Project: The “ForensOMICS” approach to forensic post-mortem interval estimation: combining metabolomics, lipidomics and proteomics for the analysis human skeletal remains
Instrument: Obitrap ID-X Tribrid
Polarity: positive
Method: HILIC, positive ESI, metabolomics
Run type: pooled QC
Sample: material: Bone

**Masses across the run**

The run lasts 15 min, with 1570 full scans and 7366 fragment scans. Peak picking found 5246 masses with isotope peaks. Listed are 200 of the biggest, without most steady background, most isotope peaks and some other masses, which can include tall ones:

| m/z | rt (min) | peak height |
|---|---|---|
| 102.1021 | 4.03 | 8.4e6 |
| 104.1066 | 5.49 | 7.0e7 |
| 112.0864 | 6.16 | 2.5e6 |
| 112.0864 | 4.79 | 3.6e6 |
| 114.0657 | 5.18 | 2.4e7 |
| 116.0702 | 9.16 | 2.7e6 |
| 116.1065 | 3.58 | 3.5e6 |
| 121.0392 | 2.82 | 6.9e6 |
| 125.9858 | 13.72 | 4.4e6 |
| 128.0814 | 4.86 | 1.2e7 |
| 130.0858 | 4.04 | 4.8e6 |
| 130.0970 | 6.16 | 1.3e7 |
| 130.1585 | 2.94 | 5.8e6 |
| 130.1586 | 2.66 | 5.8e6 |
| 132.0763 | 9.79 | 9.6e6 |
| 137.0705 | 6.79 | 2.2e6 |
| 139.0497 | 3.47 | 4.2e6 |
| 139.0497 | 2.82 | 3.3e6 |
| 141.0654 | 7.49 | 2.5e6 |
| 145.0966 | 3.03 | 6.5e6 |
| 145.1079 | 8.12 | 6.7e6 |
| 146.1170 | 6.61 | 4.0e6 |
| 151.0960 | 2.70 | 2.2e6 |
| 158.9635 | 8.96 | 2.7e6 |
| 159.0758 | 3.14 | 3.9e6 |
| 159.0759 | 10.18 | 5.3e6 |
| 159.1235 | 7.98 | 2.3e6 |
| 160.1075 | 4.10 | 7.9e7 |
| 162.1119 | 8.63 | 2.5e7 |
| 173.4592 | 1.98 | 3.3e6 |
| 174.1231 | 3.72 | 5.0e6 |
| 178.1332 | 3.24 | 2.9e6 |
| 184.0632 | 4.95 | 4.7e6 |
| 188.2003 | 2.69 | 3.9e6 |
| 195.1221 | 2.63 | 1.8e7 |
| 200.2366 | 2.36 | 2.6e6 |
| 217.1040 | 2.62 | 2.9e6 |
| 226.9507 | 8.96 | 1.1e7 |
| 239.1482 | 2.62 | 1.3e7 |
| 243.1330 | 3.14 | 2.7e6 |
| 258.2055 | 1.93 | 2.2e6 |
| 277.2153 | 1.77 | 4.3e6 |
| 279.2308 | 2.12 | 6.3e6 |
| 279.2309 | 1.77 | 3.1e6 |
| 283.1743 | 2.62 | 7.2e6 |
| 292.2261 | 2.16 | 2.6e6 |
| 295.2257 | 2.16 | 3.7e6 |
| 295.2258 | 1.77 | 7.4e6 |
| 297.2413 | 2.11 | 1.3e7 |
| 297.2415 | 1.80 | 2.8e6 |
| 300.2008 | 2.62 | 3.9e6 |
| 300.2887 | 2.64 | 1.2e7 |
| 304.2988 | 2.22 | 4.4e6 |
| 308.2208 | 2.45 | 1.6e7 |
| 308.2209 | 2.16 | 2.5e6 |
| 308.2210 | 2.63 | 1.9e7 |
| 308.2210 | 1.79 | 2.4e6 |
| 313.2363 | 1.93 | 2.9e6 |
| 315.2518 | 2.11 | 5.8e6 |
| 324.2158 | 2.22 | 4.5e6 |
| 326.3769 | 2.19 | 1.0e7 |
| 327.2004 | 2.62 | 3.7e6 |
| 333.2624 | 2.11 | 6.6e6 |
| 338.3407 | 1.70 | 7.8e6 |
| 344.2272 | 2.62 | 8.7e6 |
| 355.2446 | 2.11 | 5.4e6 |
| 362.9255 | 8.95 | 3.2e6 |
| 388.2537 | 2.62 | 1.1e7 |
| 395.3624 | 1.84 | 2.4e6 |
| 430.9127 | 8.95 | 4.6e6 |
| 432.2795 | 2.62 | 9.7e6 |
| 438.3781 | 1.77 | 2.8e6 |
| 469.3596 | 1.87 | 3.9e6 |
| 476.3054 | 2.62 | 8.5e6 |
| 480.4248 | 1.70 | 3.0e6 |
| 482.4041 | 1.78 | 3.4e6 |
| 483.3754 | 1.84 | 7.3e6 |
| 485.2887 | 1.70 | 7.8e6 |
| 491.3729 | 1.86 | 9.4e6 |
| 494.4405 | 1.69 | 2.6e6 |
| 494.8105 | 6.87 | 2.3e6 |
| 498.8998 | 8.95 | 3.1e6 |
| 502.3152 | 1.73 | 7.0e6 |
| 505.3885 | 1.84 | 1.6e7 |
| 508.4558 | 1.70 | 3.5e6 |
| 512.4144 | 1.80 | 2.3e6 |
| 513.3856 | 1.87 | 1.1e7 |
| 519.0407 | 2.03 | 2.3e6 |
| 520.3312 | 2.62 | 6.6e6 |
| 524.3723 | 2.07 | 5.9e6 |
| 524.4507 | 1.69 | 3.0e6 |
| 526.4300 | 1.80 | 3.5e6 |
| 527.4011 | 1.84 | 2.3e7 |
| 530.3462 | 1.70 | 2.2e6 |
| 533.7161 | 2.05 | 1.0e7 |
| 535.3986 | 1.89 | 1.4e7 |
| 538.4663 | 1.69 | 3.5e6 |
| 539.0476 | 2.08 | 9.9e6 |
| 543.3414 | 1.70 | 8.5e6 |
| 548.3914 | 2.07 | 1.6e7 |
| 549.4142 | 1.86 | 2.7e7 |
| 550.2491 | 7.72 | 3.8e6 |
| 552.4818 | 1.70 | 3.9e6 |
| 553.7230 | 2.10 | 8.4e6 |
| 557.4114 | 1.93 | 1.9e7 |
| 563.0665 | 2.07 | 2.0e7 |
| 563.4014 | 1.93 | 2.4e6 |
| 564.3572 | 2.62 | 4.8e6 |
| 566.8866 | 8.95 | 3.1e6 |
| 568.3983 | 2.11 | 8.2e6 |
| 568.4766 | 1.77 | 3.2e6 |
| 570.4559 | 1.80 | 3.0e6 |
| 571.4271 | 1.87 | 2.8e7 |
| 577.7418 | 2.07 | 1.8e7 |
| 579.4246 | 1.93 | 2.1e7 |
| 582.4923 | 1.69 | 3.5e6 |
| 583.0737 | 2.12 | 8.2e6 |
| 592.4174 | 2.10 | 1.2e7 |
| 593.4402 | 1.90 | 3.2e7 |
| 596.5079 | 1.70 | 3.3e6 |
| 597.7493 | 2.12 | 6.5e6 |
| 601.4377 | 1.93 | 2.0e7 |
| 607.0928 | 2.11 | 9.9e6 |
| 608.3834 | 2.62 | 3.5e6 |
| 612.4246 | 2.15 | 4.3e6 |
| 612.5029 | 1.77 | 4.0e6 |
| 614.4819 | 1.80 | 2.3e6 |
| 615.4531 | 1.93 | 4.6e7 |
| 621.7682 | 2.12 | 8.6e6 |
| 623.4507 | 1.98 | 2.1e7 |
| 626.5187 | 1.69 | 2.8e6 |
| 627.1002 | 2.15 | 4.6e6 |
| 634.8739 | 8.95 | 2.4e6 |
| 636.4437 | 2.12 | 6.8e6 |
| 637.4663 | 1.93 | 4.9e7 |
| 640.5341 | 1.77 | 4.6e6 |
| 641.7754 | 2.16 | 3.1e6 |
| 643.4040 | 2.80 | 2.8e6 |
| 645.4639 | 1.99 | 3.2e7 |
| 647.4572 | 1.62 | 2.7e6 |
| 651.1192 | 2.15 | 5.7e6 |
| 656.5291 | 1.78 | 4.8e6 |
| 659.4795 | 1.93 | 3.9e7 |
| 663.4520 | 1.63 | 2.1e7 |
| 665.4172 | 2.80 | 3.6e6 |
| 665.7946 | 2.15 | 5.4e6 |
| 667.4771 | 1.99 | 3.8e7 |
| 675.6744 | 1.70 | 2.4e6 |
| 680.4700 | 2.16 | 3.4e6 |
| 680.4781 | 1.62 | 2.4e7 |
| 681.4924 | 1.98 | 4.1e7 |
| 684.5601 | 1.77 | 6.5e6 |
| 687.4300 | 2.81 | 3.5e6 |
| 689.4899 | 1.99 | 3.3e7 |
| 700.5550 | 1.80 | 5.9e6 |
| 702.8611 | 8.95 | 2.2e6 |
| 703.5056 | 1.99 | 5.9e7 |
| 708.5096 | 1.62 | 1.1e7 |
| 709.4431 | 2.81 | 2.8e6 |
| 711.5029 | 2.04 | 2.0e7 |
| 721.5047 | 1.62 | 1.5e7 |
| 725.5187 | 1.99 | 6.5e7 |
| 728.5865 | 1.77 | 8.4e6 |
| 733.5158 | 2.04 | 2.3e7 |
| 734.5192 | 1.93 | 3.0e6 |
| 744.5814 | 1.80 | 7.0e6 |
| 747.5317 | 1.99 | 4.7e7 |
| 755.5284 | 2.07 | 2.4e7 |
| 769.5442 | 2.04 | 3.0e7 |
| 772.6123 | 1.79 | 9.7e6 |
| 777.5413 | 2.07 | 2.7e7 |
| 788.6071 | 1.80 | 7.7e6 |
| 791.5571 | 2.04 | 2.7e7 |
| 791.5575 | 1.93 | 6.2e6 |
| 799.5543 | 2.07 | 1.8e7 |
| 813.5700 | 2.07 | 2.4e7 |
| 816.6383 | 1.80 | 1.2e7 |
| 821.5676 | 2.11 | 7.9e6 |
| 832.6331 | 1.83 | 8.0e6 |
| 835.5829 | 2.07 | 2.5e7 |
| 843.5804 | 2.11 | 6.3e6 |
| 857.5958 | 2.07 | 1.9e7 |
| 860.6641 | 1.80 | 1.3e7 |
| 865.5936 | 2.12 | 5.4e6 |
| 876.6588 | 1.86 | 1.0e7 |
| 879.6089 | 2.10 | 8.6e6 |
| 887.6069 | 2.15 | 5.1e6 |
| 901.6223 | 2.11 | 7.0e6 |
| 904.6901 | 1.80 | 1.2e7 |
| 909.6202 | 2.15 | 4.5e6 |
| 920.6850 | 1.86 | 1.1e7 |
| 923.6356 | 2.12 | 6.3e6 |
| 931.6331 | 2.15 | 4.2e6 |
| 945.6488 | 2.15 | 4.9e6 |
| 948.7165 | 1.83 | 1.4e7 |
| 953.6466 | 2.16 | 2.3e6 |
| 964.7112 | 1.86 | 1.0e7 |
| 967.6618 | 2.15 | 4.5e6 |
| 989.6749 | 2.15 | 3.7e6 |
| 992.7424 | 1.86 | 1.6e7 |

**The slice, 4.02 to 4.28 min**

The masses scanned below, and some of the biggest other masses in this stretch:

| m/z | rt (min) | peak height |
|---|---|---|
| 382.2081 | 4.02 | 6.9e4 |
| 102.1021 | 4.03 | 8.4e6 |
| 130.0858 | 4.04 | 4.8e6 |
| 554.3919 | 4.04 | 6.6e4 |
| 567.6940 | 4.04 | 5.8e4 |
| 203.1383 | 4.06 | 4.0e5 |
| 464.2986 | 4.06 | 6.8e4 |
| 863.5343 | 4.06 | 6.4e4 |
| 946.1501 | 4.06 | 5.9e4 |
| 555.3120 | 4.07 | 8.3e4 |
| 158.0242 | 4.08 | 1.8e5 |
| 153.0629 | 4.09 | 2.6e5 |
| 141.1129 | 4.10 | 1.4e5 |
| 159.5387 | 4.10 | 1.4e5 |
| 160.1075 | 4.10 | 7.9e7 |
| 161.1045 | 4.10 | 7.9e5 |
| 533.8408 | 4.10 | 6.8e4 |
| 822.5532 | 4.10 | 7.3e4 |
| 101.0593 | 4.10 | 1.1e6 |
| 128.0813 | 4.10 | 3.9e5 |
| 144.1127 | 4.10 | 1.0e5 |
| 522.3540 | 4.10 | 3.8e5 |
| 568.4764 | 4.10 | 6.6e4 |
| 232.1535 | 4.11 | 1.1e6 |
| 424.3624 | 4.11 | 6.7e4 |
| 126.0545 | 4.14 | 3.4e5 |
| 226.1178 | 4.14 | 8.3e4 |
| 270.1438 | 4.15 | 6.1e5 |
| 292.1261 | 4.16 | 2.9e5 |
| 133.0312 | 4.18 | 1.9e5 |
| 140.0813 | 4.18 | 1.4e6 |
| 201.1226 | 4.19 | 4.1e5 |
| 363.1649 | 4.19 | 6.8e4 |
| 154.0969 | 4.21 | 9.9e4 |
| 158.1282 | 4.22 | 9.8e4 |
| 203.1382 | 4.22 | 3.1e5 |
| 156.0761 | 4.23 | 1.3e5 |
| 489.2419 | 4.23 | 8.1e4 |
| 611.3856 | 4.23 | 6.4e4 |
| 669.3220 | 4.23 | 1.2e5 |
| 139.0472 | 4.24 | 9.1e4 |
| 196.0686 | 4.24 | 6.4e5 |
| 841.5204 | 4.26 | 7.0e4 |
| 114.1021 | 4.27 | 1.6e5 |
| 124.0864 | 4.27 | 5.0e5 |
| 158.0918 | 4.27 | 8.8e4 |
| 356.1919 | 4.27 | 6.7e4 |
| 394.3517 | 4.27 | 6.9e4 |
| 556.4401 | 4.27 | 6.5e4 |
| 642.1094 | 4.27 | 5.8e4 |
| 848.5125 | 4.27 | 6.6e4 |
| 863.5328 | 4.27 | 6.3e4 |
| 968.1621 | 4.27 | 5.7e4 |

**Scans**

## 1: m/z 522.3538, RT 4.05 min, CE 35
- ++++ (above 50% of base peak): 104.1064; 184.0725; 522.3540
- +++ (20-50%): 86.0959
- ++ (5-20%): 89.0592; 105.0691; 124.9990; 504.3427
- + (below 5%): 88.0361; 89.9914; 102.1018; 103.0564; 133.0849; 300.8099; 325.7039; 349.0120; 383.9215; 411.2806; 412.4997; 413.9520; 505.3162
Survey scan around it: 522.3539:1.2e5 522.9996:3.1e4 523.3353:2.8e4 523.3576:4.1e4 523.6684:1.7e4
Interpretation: Level 3: LPC 18:1 | C26H52NO7P | [M+H]+.
Assigned peaks:
86.0959 C5H12N+
104.1064 C5H14NO+
105.0691 C8H9+
124.9990 C2H6O4P+
184.0725 C5H15NO4P+
504.3427 C26H51NO6P+
522.3540 C26H53NO7P+ precursor

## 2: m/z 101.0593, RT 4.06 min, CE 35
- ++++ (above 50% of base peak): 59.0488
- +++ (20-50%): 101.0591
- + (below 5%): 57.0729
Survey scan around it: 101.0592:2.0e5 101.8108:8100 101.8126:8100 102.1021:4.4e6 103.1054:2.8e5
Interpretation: Ion formula C5H9O2+; adduct and structure open. May be an in-source fragment. Confidence 0.98.
Assigned peaks:
59.0488 C3H7O+
101.0591 C5H9O2+ precursor

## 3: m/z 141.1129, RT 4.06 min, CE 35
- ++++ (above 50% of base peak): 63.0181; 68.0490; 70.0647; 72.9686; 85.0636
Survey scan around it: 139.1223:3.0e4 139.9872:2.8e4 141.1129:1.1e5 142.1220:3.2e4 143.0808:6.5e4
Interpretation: Ion C6H13N4+, likely [M+H]+ of C6H12N4; structure open. Confidence 0.74.
Assigned peaks:
68.0490 C4H6N+
70.0647 C4H8N+
Candidates for C6H12N4 [M+H]+, with the chance of each:
CN1C(=N)NC2CNC1C2 (in silico) 0.06
N-diazenyl-1-[(2S)-pyrrolidin-2-yl]ethanimine, CC(=NN=N)C1CCCN1 0.05
none of these 0.89

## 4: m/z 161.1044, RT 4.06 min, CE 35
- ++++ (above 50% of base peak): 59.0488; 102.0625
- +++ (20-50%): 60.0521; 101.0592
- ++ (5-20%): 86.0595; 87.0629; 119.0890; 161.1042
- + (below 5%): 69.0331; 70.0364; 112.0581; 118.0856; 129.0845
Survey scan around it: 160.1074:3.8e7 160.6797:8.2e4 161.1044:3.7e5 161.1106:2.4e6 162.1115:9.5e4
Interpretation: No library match. No formula scored well. The spectrum may be mixed.

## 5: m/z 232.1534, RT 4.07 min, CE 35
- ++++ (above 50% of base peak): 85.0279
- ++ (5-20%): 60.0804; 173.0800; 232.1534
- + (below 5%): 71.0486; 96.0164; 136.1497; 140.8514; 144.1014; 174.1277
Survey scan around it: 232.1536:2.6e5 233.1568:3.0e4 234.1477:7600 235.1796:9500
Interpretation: [M]+ of CAR 4:0, C11H22NO4; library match, given at the level the spectrum supports. Class: acylcarnitine.
Assigned peaks:
60.0804 C3H10N+
71.0486 C4H7O+
85.0279 C4H5O2+
144.1014 C7H14NO2+
173.0800 C8H13O4+
232.1534 C11H22NO4+ precursor

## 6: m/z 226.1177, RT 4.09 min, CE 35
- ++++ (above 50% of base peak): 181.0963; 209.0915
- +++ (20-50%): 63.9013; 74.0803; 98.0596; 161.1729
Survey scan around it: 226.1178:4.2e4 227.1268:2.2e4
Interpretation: Ion C10H16N3O3+, likely [M+H]+ of C10H15N3O3; structure open. Confidence 0.71. Likely class: Carboxylic acids and derivatives.
Assigned peaks:
98.0596 C5H8NO+
181.0963 C9H13N2O2+
209.0915 C10H13N2O3+

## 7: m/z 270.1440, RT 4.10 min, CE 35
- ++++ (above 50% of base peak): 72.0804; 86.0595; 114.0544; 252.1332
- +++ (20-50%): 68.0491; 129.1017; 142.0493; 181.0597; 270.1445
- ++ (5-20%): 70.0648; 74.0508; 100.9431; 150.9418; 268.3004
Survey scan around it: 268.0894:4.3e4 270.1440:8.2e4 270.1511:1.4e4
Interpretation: Ion C12H20N3O4+, likely [M+H]+ of C12H19N3O4; structure open. Confidence 0.98. Likely class: Carboxylic acids and derivatives.
Assigned peaks:
68.0491 C4H6N+
70.0648 C4H8N+
72.0804 C4H10N+
86.0595 C4H8NO+
114.0544 C5H8NO2+
129.1017 C6H13N2O+
142.0493 C6H8NO3+
181.0597 C8H9N2O3+
252.1332 C12H18N3O3+
270.1445 C12H20N3O4+ precursor

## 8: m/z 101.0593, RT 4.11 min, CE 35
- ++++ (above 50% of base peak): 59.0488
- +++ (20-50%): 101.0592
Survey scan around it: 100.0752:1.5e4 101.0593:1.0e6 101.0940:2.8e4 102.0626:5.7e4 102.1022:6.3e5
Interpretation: Ion formula C5H9O2+; adduct and structure open. May be an in-source fragment. Confidence 0.98.
Assigned peaks:
59.0488 C3H7O+
101.0592 C5H9O2+ precursor

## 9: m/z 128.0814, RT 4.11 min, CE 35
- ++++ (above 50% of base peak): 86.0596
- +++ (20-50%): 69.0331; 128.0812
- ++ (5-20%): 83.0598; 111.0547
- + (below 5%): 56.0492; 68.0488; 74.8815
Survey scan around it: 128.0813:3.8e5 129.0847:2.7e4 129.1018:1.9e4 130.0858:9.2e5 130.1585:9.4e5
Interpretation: Ion formula C5H10N3O+; adduct and structure open. Confidence 1.00.
Assigned peaks:
69.0331 C4H5O+
83.0598 C4H7N2+
86.0596 C4H8NO+
111.0547 C5H7N2O+
128.0812 C5H10N3O+ precursor
Candidates, with the chance of each:
4-guanidinobutanoic acid, NC(N)=NCCCC(=O)O as [M+H-H2O]+ 0.07
NC1=NCCCC(=O)N1 as [M+H]+ (in silico) 0.04
none of these 0.89

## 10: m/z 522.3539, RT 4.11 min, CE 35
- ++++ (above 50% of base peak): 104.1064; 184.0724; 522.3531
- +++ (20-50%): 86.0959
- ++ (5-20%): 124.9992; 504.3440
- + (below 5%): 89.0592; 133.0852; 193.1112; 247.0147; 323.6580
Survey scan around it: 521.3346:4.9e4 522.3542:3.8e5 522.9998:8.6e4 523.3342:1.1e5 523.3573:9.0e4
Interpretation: Lipid: LPC 18:1 (C26H52NO7P, [M+H]+). The chain is known only by its carbons and double bonds.
Assigned peaks:
86.0959 C5H12N+
104.1064 C5H14NO+
124.9992 C2H6O4P+
184.0724 C5H15NO4P+
522.3531 C26H53NO7P+ precursor

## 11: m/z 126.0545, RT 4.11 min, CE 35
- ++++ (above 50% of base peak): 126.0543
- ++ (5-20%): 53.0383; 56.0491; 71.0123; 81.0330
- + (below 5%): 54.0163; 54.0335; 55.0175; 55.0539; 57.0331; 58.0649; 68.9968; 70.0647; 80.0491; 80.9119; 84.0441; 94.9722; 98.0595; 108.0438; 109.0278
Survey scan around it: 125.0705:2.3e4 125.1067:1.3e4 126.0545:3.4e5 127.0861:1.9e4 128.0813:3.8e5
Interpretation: Ion C6H8NO2+, likely [M+H]+ of C6H7NO2; structure open. Confidence 0.99.
Assigned peaks:
53.0383 C4H5+
54.0335 C3H4N+
55.0175 C3H3O+
55.0539 C4H7+
56.0491 C3H6N+
57.0331 C3H5O+
68.9968 C3HO2+
70.0647 C4H8N+
71.0123 C3H3O2+
80.0491 C5H6N+
81.0330 C5H5O+
84.0441 C4H6NO+
98.0595 C5H8NO+
108.0438 C6H6NO+
109.0278 C6H5O2+
126.0543 C6H8NO2+ precursor
Candidates for C6H7NO2 [M+H]+, with the chance of each:
2-methyl-4H-1,4-oxazepin-5-one, CC1=CNC(=O)C=CO1 0.06
Cc1occc(=O)c1N (in silico) 0.04
Cc1c(N)occc1=O (in silico) 0.03
none of these 0.87

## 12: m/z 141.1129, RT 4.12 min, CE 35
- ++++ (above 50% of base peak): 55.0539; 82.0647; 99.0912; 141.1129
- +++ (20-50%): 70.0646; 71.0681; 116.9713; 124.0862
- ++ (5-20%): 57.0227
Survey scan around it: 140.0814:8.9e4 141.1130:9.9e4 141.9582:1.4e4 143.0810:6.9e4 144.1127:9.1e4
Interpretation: Ion C6H13N4+, likely [M+H]+ of C6H12N4; structure open. Confidence 0.85.
Assigned peaks:
55.0539 C4H7+
70.0646 C4H8N+
82.0647 C5H8N+
99.0912 C5H11N2+
124.0862 C6H10N3+
141.1129 C6H13N4+ precursor
Candidates for C6H12N4 [M+H]+, with the chance of each:
2-(4-cyanobutyl)guanidine, N#CCCCCN=C(N)N 0.45
4-ethyl-3,4-dihydropyrazole-2-carboximidamide, CCC1C=NN(C(=N)N)C1 0.03
none of these 0.52

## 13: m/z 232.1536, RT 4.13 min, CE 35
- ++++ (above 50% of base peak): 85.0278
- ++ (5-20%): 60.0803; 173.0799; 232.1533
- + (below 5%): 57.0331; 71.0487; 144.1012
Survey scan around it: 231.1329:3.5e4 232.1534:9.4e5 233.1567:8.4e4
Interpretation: [M]+ of CAR 4:0, C11H22NO4; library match, given at the level the spectrum supports. Branching and the place of the chain on the backbone are not determined. Belongs to acylcarnitine.
Assigned peaks:
57.0331 C3H5O+
60.0803 C3H10N+
71.0487 C4H7O+
85.0278 C4H5O2+
144.1012 C7H14NO2+
173.0799 C8H13O4+
232.1533 C11H22NO4+ precursor

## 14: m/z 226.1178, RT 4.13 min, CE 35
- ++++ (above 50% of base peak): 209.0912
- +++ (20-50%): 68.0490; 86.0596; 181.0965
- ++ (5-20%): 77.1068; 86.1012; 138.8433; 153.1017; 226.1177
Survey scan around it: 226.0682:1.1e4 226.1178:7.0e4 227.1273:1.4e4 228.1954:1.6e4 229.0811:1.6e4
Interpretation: Ion C10H16N3O3+, likely [M+H]+ of C10H15N3O3; structure open. Confidence 0.75. Likely class: Carboxylic acids and derivatives.
Assigned peaks:
68.0490 C4H6N+
86.0596 C4H8NO+
153.1017 C8H13N2O+
181.0965 C9H13N2O2+
209.0912 C10H13N2O3+
226.1177 C10H16N3O3+ precursor

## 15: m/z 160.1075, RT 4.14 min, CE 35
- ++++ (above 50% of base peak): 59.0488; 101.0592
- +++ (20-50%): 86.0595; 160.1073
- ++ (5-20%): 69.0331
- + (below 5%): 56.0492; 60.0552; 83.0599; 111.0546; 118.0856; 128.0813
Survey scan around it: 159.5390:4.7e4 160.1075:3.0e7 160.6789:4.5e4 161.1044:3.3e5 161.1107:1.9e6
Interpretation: Ion C6H14N3O2+, likely [M+H]+ of C6H13N3O2; structure open. Confidence 1.00. Likely class: Carboxylic acids and derivatives.
Assigned peaks:
59.0488 C3H7O+
69.0331 C4H5O+
86.0595 C4H8NO+
101.0592 C5H9O2+
118.0856 C5H12NO2+
160.1073 C6H14N3O2+ precursor
Candidates for C6H13N3O2 [M+H]+, with the chance of each:
Guanidinobutyric acid methyl ester, COC(=O)CCCNC(=N)N 0.49
none of these 0.51

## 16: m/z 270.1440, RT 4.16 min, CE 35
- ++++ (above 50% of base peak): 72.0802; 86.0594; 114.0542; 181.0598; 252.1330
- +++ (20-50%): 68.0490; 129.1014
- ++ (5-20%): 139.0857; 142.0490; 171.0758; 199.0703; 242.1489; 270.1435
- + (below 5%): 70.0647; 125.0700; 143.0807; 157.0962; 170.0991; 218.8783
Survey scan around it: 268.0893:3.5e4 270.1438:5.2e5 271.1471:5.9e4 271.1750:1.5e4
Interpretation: Ion C12H20N3O4+, likely [M+H]+ of C12H19N3O4; structure open. Confidence 0.98. Likely class: Carboxylic acids and derivatives.
Assigned peaks:
68.0490 C4H6N+
72.0802 C4H10N+
86.0594 C4H8NO+
114.0542 C5H8NO2+
129.1014 C6H13N2O+
139.0857 C7H11N2O+
142.0490 C6H8NO3+
171.0758 C7H11N2O3+
181.0598 C8H9N2O3+
199.0703 C8H11N2O4+
242.1489 C11H20N3O3+
252.1330 C12H18N3O3+
270.1435 C12H20N3O4+ precursor

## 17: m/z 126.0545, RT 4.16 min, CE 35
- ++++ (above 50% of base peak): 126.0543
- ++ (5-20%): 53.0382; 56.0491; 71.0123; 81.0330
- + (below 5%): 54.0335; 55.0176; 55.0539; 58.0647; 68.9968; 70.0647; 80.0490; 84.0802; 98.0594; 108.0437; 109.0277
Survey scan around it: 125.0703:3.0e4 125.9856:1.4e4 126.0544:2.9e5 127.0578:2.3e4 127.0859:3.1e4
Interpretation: Ion C6H8NO2+, likely [M+H]+ of C6H7NO2; structure open. Confidence 0.99.
Assigned peaks:
53.0382 C4H5+
54.0335 C3H4N+
55.0176 C3H3O+
55.0539 C4H7+
56.0491 C3H6N+
68.9968 C3HO2+
70.0647 C4H8N+
71.0123 C3H3O2+
80.0490 C5H6N+
81.0330 C5H5O+
98.0594 C5H8NO+
108.0437 C6H6NO+
109.0277 C6H5O2+
126.0543 C6H8NO2+ precursor
Candidates for C6H7NO2 [M+H]+, with the chance of each:
2-methyl-4H-1,4-oxazepin-5-one, CC1=CNC(=O)C=CO1 0.06
Cc1occc(=O)c1N (in silico) 0.04
Cc1c(N)occc1=O (in silico) 0.03
none of these 0.87

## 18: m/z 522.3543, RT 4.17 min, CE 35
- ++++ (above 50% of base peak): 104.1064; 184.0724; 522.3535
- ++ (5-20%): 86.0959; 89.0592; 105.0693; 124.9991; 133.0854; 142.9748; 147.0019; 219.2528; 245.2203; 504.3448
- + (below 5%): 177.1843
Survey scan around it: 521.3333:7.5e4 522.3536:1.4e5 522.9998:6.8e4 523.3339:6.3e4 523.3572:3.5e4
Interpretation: Level 3: LPC 18:1 | C26H52NO7P | [M+H]+.
Assigned peaks:
86.0959 C5H12N+
104.1064 C5H14NO+
105.0693 C8H9+
124.9991 C2H6O4P+
184.0724 C5H15NO4P+
522.3535 C26H53NO7P+ precursor

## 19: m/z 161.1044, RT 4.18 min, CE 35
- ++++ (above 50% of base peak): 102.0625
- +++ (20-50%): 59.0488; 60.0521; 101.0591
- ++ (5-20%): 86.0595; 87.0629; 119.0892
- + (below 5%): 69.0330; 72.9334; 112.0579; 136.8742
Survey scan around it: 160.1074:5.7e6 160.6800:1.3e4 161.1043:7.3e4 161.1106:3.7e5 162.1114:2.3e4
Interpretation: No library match. No formula scored well. The spectrum may be mixed.

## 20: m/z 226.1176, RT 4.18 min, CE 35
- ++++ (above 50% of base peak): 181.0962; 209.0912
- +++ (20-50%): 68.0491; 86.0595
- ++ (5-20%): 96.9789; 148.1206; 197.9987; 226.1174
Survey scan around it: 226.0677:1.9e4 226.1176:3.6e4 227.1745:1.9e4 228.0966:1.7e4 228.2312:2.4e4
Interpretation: Ion C10H16N3O3+, likely [M+H]+ of C10H15N3O3; structure open. Confidence 0.75. Likely class: Carboxylic acids and derivatives.
Assigned peaks:
68.0491 C4H6N+
86.0595 C4H8NO+
181.0962 C9H13N2O2+
209.0912 C10H13N2O3+
226.1174 C10H16N3O3+ precursor

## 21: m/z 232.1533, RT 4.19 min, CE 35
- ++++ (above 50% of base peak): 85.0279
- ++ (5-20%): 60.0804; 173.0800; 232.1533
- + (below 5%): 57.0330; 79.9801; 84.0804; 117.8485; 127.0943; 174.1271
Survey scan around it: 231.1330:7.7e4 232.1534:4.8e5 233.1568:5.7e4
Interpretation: CAR 4:0, C11H21NO4, [M+H]+; acylcarnitine by its class-specific fragments. Branching and the place of the chain on the backbone are not determined.
Assigned peaks:
60.0804 C3H10N+
85.0279 C4H5O2+
173.0800 C8H13O4+
232.1533 C11H22NO4+ precursor

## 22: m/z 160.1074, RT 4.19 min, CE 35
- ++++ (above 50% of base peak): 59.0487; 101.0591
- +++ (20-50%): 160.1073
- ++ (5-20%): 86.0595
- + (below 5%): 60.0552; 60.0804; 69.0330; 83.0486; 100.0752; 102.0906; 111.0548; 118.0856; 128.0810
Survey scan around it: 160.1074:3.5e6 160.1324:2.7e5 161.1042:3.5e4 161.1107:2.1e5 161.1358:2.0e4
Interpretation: Ion C6H14N3O2+, likely [M+H]+ of C6H13N3O2; structure open. Confidence 1.00. Likely class: Carboxylic acids and derivatives.
Assigned peaks:
59.0487 C3H7O+
69.0330 C4H5O+
83.0486 C5H7O+
86.0595 C4H8NO+
101.0591 C5H9O2+
118.0856 C5H12NO2+
160.1073 C6H14N3O2+ precursor
Candidates for C6H13N3O2 [M+H]+, with the chance of each:
Guanidinobutyric acid methyl ester, COC(=O)CCCNC(=N)N 0.49
none of these 0.51

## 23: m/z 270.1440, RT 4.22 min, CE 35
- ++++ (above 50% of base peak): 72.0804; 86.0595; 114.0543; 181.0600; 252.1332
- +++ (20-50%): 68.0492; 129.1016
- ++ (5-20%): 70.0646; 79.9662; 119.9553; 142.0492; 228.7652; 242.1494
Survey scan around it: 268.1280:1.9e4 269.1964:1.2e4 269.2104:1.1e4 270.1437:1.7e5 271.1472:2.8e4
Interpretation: Ion C12H20N3O4+, likely [M+H]+ of C12H19N3O4; structure open. Confidence 0.98. Likely class: Carboxylic acids and derivatives.
Assigned peaks:
68.0492 C4H6N+
70.0646 C4H8N+
72.0804 C4H10N+
86.0595 C4H8NO+
114.0543 C5H8NO2+
129.1016 C6H13N2O+
142.0492 C6H8NO3+
181.0600 C8H9N2O3+
242.1494 C11H20N3O3+
252.1332 C12H18N3O3+

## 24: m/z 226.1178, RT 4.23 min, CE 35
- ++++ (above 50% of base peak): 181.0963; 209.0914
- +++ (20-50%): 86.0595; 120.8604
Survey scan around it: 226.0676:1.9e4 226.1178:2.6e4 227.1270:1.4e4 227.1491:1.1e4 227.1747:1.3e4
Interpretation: Ion formula C10H16N3O3+; adduct and structure open. Confidence 0.95.
Assigned peaks:
86.0595 C4H8NO+
181.0963 C9H13N2O2+
209.0914 C10H13N2O3+

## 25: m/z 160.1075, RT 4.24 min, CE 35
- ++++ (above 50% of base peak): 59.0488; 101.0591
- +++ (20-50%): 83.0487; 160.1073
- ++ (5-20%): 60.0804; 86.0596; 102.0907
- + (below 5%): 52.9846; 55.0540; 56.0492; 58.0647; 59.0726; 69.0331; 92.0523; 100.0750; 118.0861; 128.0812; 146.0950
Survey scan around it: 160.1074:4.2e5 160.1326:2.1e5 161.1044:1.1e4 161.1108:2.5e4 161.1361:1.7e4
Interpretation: Ion C6H14N3O2+, likely [M+H]+ of C6H13N3O2; structure open. Confidence 0.97. Likely class: Carboxylic acids and derivatives.
Assigned peaks:
59.0488 C3H7O+
60.0804 C3H10N+
83.0487 C5H7O+
86.0596 C4H8NO+
101.0591 C5H9O2+
102.0907 C5H12NO+
160.1073 C6H14N3O2+ precursor
Candidates for C6H13N3O2 [M+H]+, with the chance of each:
Guanidinobutyric acid methyl ester, COC(=O)CCCNC(=N)N 0.48
none of these 0.52

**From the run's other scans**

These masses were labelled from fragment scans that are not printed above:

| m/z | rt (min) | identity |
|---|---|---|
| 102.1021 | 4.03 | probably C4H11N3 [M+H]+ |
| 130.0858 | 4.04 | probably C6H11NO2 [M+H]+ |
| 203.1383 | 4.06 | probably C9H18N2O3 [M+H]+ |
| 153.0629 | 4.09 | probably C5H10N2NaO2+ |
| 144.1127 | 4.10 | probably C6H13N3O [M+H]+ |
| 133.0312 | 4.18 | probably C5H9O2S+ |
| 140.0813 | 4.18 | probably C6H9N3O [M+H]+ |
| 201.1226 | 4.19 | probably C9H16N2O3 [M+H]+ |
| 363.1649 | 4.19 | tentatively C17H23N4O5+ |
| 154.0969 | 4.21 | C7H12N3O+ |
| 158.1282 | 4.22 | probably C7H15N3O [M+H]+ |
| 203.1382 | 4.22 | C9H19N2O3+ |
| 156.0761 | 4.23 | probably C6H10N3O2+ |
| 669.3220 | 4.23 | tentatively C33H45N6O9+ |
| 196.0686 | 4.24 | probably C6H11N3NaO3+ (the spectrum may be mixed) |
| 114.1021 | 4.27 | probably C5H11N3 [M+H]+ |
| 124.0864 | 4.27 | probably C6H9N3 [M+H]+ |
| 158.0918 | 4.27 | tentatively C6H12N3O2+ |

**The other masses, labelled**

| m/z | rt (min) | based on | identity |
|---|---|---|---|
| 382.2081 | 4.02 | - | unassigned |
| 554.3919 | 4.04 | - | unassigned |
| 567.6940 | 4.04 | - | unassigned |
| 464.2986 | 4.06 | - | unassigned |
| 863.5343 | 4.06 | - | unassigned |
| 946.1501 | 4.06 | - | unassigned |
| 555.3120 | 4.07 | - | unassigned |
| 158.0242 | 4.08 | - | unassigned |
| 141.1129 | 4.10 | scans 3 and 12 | probably C6H12N4 [M+H]+ |
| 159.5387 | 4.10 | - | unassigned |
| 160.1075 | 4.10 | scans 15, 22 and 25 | probably C6H13N3O2 [M+H]+ |
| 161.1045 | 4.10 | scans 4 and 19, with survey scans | probably an isotope peak of 160.1075 |
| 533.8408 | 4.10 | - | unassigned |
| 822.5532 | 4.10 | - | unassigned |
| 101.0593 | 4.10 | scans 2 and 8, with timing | C5H9O2+, probably an in-source fragment of the molecule that gives 160.1075 (C6H13N3O2) |
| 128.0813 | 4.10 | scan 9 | C5H10N3O+ |
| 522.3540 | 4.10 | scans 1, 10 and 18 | LPC 18:1, C26H52NO7P [M+H]+ |
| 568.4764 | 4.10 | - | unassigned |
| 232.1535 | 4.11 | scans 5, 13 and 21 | putatively CAR 4:0, C11H22NO4 [M]+ |
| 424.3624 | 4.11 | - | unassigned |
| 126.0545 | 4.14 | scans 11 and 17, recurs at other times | probably C6H7NO2 [M+H]+ (perhaps background, or a peak's tail) |
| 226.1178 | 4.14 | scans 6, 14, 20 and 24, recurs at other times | probably C10H15N3O3 [M+H]+ (perhaps background, or a peak's tail) |
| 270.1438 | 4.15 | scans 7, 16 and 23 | probably C12H19N3O4 [M+H]+ |
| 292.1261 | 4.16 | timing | probably [M+Na]+ of the molecule that gives 270.1438 (C12H19N3O4) |
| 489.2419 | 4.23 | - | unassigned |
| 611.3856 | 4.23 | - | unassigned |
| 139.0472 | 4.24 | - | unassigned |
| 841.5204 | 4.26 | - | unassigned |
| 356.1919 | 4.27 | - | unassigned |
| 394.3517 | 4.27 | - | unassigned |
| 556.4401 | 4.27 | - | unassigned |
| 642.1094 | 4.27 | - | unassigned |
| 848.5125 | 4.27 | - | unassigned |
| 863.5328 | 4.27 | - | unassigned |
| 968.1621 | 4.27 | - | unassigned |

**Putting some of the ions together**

- At 4.10 min, 2 masses probably come from one molecule, C6H13N3O2: 160.1075 [M+H]+ and 101.0593 fragment.
- At 4.15 min, 2 masses probably come from one molecule, C12H19N3O4: 270.1438 [M+H]+ and 292.1261 [M+Na]+.